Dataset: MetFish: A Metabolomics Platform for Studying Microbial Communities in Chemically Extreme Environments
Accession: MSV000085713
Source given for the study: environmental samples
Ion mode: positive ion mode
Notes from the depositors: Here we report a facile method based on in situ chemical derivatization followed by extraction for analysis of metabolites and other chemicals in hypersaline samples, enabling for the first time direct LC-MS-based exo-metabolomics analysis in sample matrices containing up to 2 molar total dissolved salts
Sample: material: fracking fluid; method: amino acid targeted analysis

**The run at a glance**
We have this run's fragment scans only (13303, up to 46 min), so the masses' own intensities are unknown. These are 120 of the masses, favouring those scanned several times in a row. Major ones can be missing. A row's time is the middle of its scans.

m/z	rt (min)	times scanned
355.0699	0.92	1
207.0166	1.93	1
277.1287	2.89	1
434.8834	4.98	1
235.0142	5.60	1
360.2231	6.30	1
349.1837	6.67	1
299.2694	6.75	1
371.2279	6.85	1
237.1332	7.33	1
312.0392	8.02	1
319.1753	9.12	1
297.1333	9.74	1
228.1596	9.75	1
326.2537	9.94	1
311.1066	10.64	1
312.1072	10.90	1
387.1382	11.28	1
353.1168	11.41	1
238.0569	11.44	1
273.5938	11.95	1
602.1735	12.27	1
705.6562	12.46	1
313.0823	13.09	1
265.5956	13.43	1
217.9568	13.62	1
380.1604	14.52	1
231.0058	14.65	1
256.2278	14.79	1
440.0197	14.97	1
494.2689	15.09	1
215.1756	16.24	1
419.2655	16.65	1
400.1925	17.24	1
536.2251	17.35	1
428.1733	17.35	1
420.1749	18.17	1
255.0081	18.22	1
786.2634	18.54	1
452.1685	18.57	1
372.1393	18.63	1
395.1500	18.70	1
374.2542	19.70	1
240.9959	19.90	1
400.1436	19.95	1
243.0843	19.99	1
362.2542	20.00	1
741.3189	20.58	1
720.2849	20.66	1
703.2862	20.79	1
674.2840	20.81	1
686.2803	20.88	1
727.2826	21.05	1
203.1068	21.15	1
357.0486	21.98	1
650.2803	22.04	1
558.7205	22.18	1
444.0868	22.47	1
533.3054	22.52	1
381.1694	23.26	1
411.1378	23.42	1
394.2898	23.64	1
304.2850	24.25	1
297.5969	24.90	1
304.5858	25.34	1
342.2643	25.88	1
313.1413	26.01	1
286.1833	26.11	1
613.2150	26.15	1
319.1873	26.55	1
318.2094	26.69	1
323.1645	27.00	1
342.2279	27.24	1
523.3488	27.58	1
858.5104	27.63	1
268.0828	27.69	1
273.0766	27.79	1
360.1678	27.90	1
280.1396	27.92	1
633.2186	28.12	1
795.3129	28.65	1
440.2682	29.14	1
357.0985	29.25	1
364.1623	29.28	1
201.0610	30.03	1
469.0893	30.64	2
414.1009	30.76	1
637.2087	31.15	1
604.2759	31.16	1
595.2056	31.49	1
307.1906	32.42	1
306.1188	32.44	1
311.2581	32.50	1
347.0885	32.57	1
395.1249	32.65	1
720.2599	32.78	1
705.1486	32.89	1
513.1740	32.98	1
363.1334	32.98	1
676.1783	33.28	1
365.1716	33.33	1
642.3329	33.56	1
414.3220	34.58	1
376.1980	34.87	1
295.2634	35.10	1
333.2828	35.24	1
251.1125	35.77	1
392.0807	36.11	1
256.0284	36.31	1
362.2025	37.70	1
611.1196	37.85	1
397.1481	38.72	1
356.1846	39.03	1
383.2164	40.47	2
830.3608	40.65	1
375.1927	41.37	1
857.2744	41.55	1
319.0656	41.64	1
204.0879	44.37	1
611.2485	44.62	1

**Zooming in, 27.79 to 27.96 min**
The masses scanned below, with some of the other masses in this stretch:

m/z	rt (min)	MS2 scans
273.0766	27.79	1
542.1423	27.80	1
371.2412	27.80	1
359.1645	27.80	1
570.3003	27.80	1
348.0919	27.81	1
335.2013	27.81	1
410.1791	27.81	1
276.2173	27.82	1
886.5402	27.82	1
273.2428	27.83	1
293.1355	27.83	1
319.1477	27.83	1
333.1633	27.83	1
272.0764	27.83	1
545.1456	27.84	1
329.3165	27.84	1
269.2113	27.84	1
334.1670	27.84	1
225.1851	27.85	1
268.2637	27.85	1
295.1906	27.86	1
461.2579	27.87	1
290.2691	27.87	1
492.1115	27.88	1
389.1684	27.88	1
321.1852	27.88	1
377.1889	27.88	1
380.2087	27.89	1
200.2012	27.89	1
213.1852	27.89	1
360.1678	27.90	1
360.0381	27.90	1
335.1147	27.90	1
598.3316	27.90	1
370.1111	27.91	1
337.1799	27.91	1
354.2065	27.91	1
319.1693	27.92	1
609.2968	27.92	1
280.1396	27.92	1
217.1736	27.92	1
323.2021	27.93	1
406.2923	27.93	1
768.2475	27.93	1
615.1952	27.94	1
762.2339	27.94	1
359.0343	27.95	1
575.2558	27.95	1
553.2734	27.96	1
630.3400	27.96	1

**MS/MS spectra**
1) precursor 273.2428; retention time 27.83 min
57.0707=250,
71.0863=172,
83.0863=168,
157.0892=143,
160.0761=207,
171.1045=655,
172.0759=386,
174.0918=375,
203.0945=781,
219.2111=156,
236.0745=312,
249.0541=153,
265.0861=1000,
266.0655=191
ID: Tentative composition C16H33O3+. Some main peaks are unassigned, so the spectrum may be mixed.

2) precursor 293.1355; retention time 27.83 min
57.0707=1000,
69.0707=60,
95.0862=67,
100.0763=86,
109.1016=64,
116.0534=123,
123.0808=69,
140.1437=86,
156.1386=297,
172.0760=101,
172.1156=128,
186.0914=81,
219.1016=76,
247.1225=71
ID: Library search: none. Candidate ion formulas, none certain: C12H25N2O2S2+ 0.44. Fragments with one fitting formula: 109.1016 C8H13+, 100.0763 C5H10NO+, 95.0862 C7H11+, 69.0707 C5H9+, 57.0707 C4H9+.

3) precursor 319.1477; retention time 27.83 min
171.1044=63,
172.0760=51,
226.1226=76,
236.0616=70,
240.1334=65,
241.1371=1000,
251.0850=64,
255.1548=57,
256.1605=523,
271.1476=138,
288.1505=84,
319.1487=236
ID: Tentative composition C17H23N2O2S+. A better scan would help confirm this.

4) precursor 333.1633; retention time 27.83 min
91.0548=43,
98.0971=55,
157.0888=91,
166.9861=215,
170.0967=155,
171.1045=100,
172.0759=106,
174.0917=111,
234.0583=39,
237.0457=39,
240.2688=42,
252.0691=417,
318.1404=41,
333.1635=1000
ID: The ion is C18H25N2O2S+. A better scan would help confirm this.

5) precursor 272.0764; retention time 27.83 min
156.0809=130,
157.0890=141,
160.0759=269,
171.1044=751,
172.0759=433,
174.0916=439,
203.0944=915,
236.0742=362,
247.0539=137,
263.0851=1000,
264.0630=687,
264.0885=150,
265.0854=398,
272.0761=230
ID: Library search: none. Formula: undetermined.

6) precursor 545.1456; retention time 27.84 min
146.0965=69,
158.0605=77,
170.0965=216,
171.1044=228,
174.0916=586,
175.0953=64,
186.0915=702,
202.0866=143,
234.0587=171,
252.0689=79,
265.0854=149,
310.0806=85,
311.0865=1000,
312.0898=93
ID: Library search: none. Formula: undetermined. Fragments with one fitting formula: 146.0965 C10H12N+.

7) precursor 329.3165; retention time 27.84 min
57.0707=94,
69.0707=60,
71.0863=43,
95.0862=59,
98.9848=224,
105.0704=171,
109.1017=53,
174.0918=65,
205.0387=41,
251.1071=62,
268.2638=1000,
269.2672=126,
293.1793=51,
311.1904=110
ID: C19H41N2O2+; most likely C19H40N2O2 as [M+H]+. No structure assigned.
Peak formulas, by exact mass: m/z 268.2638 C17H34NO+ | m/z 109.1017 C8H13+ | m/z 105.0704 C8H9+ | m/z 95.0862 C7H11+ | m/z 71.0863 C5H11+ | m/z 69.0707 C5H9+ | m/z 57.0707 C4H9+
Chance of each structure for C19H40N2O2 [M+H]+: N,N-dimethyl-3-(tetradecanoylamino)propan-1-amine oxide, CCCCCCCCCCCCCC(=O)NCCC[N+](C)(C)[O-], p=0.32 | something else, p=0.68

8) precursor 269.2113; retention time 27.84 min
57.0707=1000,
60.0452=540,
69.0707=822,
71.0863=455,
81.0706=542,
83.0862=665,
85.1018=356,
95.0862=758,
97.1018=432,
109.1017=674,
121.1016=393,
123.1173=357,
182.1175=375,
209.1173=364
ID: C16H29O3+; most likely C16H28O3 as [M+H]+. No structure assigned.
Peak formulas, by exact mass: m/z 123.1173 C9H15+ | m/z 121.1016 C9H13+ | m/z 109.1017 C8H13+ | m/z 97.1018 C7H13+ | m/z 95.0862 C7H11+ | m/z 85.1018 C6H13+ | m/z 83.0862 C6H11+ | m/z 81.0706 C6H9+ | m/z 71.0863 C5H11+ | m/z 69.0707 C5H9+ | m/z 57.0707 C4H9+

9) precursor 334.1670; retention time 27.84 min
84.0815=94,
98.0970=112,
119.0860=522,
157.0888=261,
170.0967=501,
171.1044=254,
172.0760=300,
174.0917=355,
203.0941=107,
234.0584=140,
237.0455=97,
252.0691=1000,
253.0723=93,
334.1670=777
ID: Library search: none. Formula: undetermined. Fragments with one fitting formula: 119.0860 C9H11+, 98.0970 C6H12N+, 84.0815 C5H10N+.

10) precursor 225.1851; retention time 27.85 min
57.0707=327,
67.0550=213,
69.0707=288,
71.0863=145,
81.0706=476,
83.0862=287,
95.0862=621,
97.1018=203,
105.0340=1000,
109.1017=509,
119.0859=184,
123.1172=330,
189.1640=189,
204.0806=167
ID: The ion is C14H25O2+.
Peak formulas, by exact mass: m/z 189.1640 C14H21+ | m/z 123.1172 C9H15+ | m/z 119.0859 C9H11+ | m/z 109.1017 C8H13+ | m/z 97.1018 C7H13+ | m/z 95.0862 C7H11+ | m/z 83.0862 C6H11+ | m/z 81.0706 C6H9+ | m/z 71.0863 C5H11+ | m/z 69.0707 C5H9+ | m/z 67.0550 C5H7+ | m/z 57.0707 C4H9+

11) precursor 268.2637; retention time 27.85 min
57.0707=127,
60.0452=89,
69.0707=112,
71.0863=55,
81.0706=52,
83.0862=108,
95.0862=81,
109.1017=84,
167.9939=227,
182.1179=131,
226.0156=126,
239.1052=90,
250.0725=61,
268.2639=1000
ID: The ion is C17H34NO+. May be an in-source fragment.
Peak formulas, by exact mass: m/z 268.2639 C17H34NO+ precursor | m/z 109.1017 C8H13+ | m/z 95.0862 C7H11+ | m/z 83.0862 C6H11+ | m/z 81.0706 C6H9+ | m/z 71.0863 C5H11+ | m/z 69.0707 C5H9+ | m/z 60.0452 C2H6NO+ | m/z 57.0707 C4H9+

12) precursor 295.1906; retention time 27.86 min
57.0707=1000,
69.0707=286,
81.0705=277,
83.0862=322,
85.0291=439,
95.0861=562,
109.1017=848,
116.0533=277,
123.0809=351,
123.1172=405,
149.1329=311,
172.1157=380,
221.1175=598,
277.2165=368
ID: The ion is C17H27O4+.
Peak formulas, by exact mass: m/z 221.1175 C13H17O3+ | m/z 149.1329 C11H17+ | m/z 123.1172 C9H15+ | m/z 123.0809 C8H11O+ | m/z 109.1017 C8H13+ | m/z 95.0861 C7H11+ | m/z 85.0291 C4H5O2+ | m/z 83.0862 C6H11+ | m/z 81.0705 C6H9+ | m/z 69.0707 C5H9+ | m/z 57.0707 C4H9+

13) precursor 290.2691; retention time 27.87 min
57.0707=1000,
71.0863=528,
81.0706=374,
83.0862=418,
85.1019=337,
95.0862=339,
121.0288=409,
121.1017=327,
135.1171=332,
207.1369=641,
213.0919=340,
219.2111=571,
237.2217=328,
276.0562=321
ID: Tentative composition C16H36NO3+.
Peak formulas, by exact mass: m/z 237.2217 C16H29O+ | m/z 219.2111 C16H27+ | m/z 135.1171 C10H15+ | m/z 121.1017 C9H13+ | m/z 95.0862 C7H11+ | m/z 85.1019 C6H13+ | m/z 83.0862 C6H11+ | m/z 81.0706 C6H9+ | m/z 71.0863 C5H11+ | m/z 57.0707 C4H9+

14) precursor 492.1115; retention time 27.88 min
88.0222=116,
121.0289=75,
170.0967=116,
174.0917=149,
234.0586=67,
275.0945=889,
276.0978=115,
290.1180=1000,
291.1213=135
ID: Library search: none. Candidate ion formulas, none certain: C26H22NO7S+ 0.62; C18H26N3O9S2+ 0.10. Top candidate: [M+H]+ of C26H21NO7S. Under C26H22NO7S+: assigned product ions: 290.1180 C19H16NO2+, 234.0586 C12H12NO2S+, 121.0289 C7H5O2+, 88.0222 C3H6NS+.

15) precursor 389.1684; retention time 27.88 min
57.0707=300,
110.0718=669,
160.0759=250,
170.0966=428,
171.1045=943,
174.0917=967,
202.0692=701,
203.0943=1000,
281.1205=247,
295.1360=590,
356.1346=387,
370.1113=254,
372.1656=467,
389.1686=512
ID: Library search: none. Formula: undetermined. Fragments with one fitting formula: 110.0718 C5H8N3+, 57.0707 C4H9+. Possible markers: 110.0718 (histidine immonium).

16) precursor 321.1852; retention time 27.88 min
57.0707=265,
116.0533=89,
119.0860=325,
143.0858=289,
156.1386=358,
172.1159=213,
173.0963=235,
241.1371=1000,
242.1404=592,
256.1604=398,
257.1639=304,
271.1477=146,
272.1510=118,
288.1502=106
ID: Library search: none. Formula: undetermined. Fragments with one fitting formula: 143.0858 C11H11+, 119.0860 C9H11+, 57.0707 C4H9+.

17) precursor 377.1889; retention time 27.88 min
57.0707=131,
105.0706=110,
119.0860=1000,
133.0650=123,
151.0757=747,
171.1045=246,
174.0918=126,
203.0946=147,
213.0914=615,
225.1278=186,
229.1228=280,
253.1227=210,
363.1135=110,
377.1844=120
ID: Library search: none. Candidate ion formulas, none certain: C20H29N2O3S+ 0.13. Fragments with one fitting formula: 119.0860 C9H11+, 105.0706 C8H9+, 57.0707 C4H9+.

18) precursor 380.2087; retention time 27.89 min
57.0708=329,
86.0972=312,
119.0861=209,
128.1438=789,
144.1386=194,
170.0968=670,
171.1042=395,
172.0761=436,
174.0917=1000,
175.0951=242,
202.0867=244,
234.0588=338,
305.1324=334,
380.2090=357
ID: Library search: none. Candidate ion formulas, none certain: C20H30NO6+ 0.17. Fragments with one fitting formula: 128.1438 C8H18N+, 119.0861 C9H11+, 86.0972 C5H12N+, 57.0708 C4H9+.

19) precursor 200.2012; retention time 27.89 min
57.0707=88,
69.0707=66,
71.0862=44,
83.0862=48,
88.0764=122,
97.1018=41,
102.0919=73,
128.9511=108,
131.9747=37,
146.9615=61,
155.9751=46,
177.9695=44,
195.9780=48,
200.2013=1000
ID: [M+H]+ of C12H25NO; a weak lead is Dodecanamide, CCCCCCCCCCCC(N)=O or something close to it.
Peak formulas, by exact mass: m/z 200.2013 C12H26NO+ precursor | m/z 102.0919 C5H12NO+ | m/z 97.1018 C7H13+ | m/z 88.0764 C4H10NO+ | m/z 83.0862 C6H11+ | m/z 71.0862 C5H11+ | m/z 69.0707 C5H9+ | m/z 57.0707 C4H9+

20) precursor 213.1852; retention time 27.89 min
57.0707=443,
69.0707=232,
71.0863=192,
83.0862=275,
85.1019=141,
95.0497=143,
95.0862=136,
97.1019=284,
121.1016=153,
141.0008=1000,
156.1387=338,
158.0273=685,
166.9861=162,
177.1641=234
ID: C13H25O2+; most likely C13H24O2 as [M+H]+. No structure assigned.
Peak formulas, by exact mass: m/z 177.1641 C13H21+ | m/z 97.1019 C7H13+ | m/z 95.0862 C7H11+ | m/z 95.0497 C6H7O+ | m/z 85.1019 C6H13+ | m/z 83.0862 C6H11+ | m/z 71.0863 C5H11+ | m/z 69.0707 C5H9+ | m/z 57.0707 C4H9+

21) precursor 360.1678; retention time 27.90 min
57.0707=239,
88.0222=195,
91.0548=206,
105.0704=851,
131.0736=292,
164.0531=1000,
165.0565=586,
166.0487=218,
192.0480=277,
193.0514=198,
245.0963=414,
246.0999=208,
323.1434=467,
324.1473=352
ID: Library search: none. Formula: undetermined. Mass differences fit 2 H2O to 324.1473. Fragments with one fitting formula: 105.0704 C8H9+, 91.0548 C7H7+, 57.0707 C4H9+. Possible markers: 91.0548 (benzyl or tropylium).

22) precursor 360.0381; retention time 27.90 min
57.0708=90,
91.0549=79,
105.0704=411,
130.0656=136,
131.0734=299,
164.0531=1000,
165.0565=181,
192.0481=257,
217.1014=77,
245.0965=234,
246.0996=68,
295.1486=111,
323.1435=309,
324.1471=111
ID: Tentative composition C17H15N2OS3+. Class: Benzothiazoles. The selected precursor is its M+1 isotope peak.

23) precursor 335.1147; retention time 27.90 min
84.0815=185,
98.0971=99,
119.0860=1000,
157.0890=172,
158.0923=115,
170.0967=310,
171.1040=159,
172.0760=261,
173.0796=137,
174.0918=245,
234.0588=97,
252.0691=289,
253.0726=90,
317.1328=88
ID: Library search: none. Candidate ion formulas, none certain: C18H15N4O3+ 0.25. Fragments with one fitting formula: 119.0860 C9H11+, 98.0971 C6H12N+, 84.0815 C5H10N+. Possible markers: 84.0815 (lysine or pipecolate immonium).

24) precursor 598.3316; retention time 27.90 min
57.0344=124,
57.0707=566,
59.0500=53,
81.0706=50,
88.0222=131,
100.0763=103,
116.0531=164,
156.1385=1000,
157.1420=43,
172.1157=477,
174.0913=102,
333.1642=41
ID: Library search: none. Candidate ion formulas, none certain: C33H48N3O5S+ 0.13. Fragments with one fitting formula: 100.0763 C5H10NO+, 59.0500 C3H7O+, 57.0707 C4H9+, 57.0344 C3H5O+.

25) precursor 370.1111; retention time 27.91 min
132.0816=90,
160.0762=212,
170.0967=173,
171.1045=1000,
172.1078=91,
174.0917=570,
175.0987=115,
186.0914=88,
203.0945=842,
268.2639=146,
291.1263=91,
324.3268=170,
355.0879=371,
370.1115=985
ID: [M+H]+ of C20H19NO4S; a weak lead is (4-acetylphenyl) 5-(dimethylamino)naphthalene-1-sulfonate, CC(=O)c1ccc(OS(=O)(=O)c2cccc3c(N(C)C)cccc23)cc1 or something close to it. Class: Naphthalenes.
Peak formulas, by exact mass: m/z 370.1115 C20H20NO4S+ precursor | m/z 355.0879 C19H17NO4S+• | m/z 203.0945 C12H13NO2+• | m/z 186.0914 C12H12NO+ | m/z 160.0762 C10H10NO+ | m/z 132.0816 C9H10N+
Chance of each structure for C20H19NO4S [M+H]+: (4-acetylphenyl) 5-(dimethylamino)naphthalene-1-sulfonate, CC(=O)c1ccc(OS(=O)(=O)c2cccc3c(N(C)C)cccc23)cc1, p=0.39 | CC(=O)c1cccc(OS(=O)(=O)c2cccc3c(N(C)C)cccc23)c1 (in silico), p=0.03 | something else, p=0.58

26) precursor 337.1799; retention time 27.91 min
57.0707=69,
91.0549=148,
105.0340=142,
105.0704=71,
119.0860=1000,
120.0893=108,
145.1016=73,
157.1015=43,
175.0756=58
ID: C22H25O3+; most likely C22H24O3 as [M+H]+. No structure assigned.
Peak formulas, by exact mass: m/z 175.0756 C11H11O2+ | m/z 157.1015 C12H13+ | m/z 145.1016 C11H13+ | m/z 119.0860 C9H11+ | m/z 105.0704 C8H9+ | m/z 105.0340 C7H5O+ | m/z 91.0549 C7H7+ | m/z 57.0707 C4H9+

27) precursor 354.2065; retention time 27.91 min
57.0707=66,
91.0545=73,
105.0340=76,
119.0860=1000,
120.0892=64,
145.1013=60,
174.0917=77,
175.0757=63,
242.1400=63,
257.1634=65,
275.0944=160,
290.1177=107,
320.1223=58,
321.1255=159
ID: Appears at about the same time as scan 26, and together they fit one molecule, C22H24O3, as [M+H]+ there and [M+NH4]+ here. The ion is then C22H28NO3+.
Peak formulas, by exact mass: m/z 175.0757 C11H11O2+ | m/z 145.1013 C11H13+ | m/z 119.0860 C9H11+ | m/z 105.0340 C7H5O+ | m/z 91.0545 C7H7+ | m/z 57.0707 C4H9+

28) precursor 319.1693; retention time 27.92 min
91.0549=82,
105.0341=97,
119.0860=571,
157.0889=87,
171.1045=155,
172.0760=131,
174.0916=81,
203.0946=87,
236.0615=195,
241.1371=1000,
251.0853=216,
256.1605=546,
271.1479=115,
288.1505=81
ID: Tentative composition C22H23O2+. A better scan would help confirm this. Some main peaks are unassigned, so the spectrum may be mixed.

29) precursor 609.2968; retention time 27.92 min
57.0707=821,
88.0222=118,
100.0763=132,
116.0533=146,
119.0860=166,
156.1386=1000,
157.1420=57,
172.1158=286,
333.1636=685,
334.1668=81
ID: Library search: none. Formula: undetermined. Fragments with one fitting formula: 119.0860 C9H11+, 100.0763 C5H10NO+, 57.0707 C4H9+.

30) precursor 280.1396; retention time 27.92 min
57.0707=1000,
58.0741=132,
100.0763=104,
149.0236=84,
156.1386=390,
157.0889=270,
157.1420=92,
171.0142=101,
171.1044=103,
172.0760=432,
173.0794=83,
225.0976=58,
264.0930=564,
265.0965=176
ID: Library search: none. Formula: undetermined. Mass differences fit C6H12O6 to 100.0763. Fragments with one fitting formula: 100.0763 C5H10NO+, 57.0707 C4H9+.

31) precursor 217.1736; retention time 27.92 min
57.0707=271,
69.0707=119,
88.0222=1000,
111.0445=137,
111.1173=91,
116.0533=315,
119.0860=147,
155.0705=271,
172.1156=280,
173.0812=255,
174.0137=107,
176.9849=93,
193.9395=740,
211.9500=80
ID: Tentative composition C11H25N2S+. Class: Thioureas.
Peak formulas, by exact mass: m/z 172.1156 C9H18NS+ | m/z 119.0860 C9H11+ | m/z 116.0533 C5H10NS+ | m/z 111.1173 C8H15+ | m/z 88.0222 C3H6NS+ | m/z 69.0707 C5H9+ | m/z 57.0707 C4H9+
Chance of each structure for C11H24N2S [M+H]+: 1,1-dibutyl-3,3-dimethylthiourea, CCCCN(CCCC)C(=S)N(C)C, p=0.18 | something else, p=0.82

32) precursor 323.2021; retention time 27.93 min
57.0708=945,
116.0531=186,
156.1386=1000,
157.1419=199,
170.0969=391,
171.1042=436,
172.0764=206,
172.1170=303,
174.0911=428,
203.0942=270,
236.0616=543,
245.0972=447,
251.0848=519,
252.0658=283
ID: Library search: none. Formula: undetermined. Fragments with one fitting formula: 57.0708 C4H9+.

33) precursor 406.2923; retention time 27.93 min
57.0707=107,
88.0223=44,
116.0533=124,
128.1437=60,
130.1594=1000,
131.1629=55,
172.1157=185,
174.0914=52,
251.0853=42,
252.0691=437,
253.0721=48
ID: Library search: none. Formula: undetermined. Fragments with one fitting formula: 130.1594 C8H20N+, 128.1437 C8H18N+, 57.0707 C4H9+.

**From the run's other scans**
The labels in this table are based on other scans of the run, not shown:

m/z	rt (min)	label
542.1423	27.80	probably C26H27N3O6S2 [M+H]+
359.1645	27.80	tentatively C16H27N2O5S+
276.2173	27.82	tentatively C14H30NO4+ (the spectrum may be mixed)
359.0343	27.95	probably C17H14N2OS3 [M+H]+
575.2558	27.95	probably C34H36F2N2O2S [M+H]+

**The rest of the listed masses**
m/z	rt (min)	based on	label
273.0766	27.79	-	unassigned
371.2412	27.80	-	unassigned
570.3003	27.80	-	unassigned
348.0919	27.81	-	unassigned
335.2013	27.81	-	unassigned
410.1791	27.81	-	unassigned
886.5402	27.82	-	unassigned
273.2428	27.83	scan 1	tentatively C16H33O3+ (the spectrum may be mixed)
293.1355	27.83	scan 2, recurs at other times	unassigned (perhaps background, or a peak's tail)
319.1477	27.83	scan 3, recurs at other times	tentatively C17H23N2O2S+ (perhaps background, or a peak's tail)
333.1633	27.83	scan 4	probably C18H25N2O2S+
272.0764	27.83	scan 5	unassigned
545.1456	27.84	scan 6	unassigned
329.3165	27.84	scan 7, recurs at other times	probably C19H40N2O2 [M+H]+ (perhaps background, or a peak's tail)
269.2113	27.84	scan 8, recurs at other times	probably C16H28O3 [M+H]+ (perhaps background, or a peak's tail)
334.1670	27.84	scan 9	unassigned
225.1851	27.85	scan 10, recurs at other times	C14H25O2+ (perhaps background, or a peak's tail)
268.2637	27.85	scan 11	probably C17H34NO+
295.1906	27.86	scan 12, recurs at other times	C17H27O4+ (perhaps background, or a peak's tail)
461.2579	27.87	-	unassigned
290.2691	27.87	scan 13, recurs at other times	tentatively C16H36NO3+ (perhaps background, or a peak's tail)
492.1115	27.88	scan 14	unassigned
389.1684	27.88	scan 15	unassigned
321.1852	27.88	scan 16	unassigned
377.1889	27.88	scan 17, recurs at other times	unassigned (perhaps background, or a peak's tail)
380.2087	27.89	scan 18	unassigned
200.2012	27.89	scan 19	tentatively Dodecanamide or an isomer, C12H25NO [M+H]+, usually a lab contaminant
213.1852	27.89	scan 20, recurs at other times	probably C13H24O2 [M+H]+ (perhaps background, or a peak's tail)
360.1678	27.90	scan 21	unassigned
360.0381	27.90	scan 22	perhaps an isotope peak of C17H15N2OS3+
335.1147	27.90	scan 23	unassigned
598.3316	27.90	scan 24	unassigned
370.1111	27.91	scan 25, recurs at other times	tentatively (4-acetylphenyl) 5-(dimethylamino)naphthalene-1-sulfonate or an isomer, C20H19NO4S [M+H]+ (perhaps background, or a peak's tail)
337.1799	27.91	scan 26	probably C22H24O3 [M+H]+
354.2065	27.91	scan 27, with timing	probably [M+NH4]+ of the molecule that gives 337.1799 (C22H24O3)
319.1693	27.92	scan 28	tentatively C22H23O2+ (the spectrum may be mixed)
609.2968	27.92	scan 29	unassigned
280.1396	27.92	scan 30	unassigned
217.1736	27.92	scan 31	tentatively C11H25N2S+
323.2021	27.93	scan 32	unassigned
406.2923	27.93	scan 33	unassigned
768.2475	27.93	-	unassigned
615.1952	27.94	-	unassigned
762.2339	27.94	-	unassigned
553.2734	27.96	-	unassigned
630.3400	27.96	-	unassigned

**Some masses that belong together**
- At 27.91 min, 2 masses probably come from one molecule, C22H24O3: 337.1799 [M+H]+ and 354.2065 [M+NH4]+.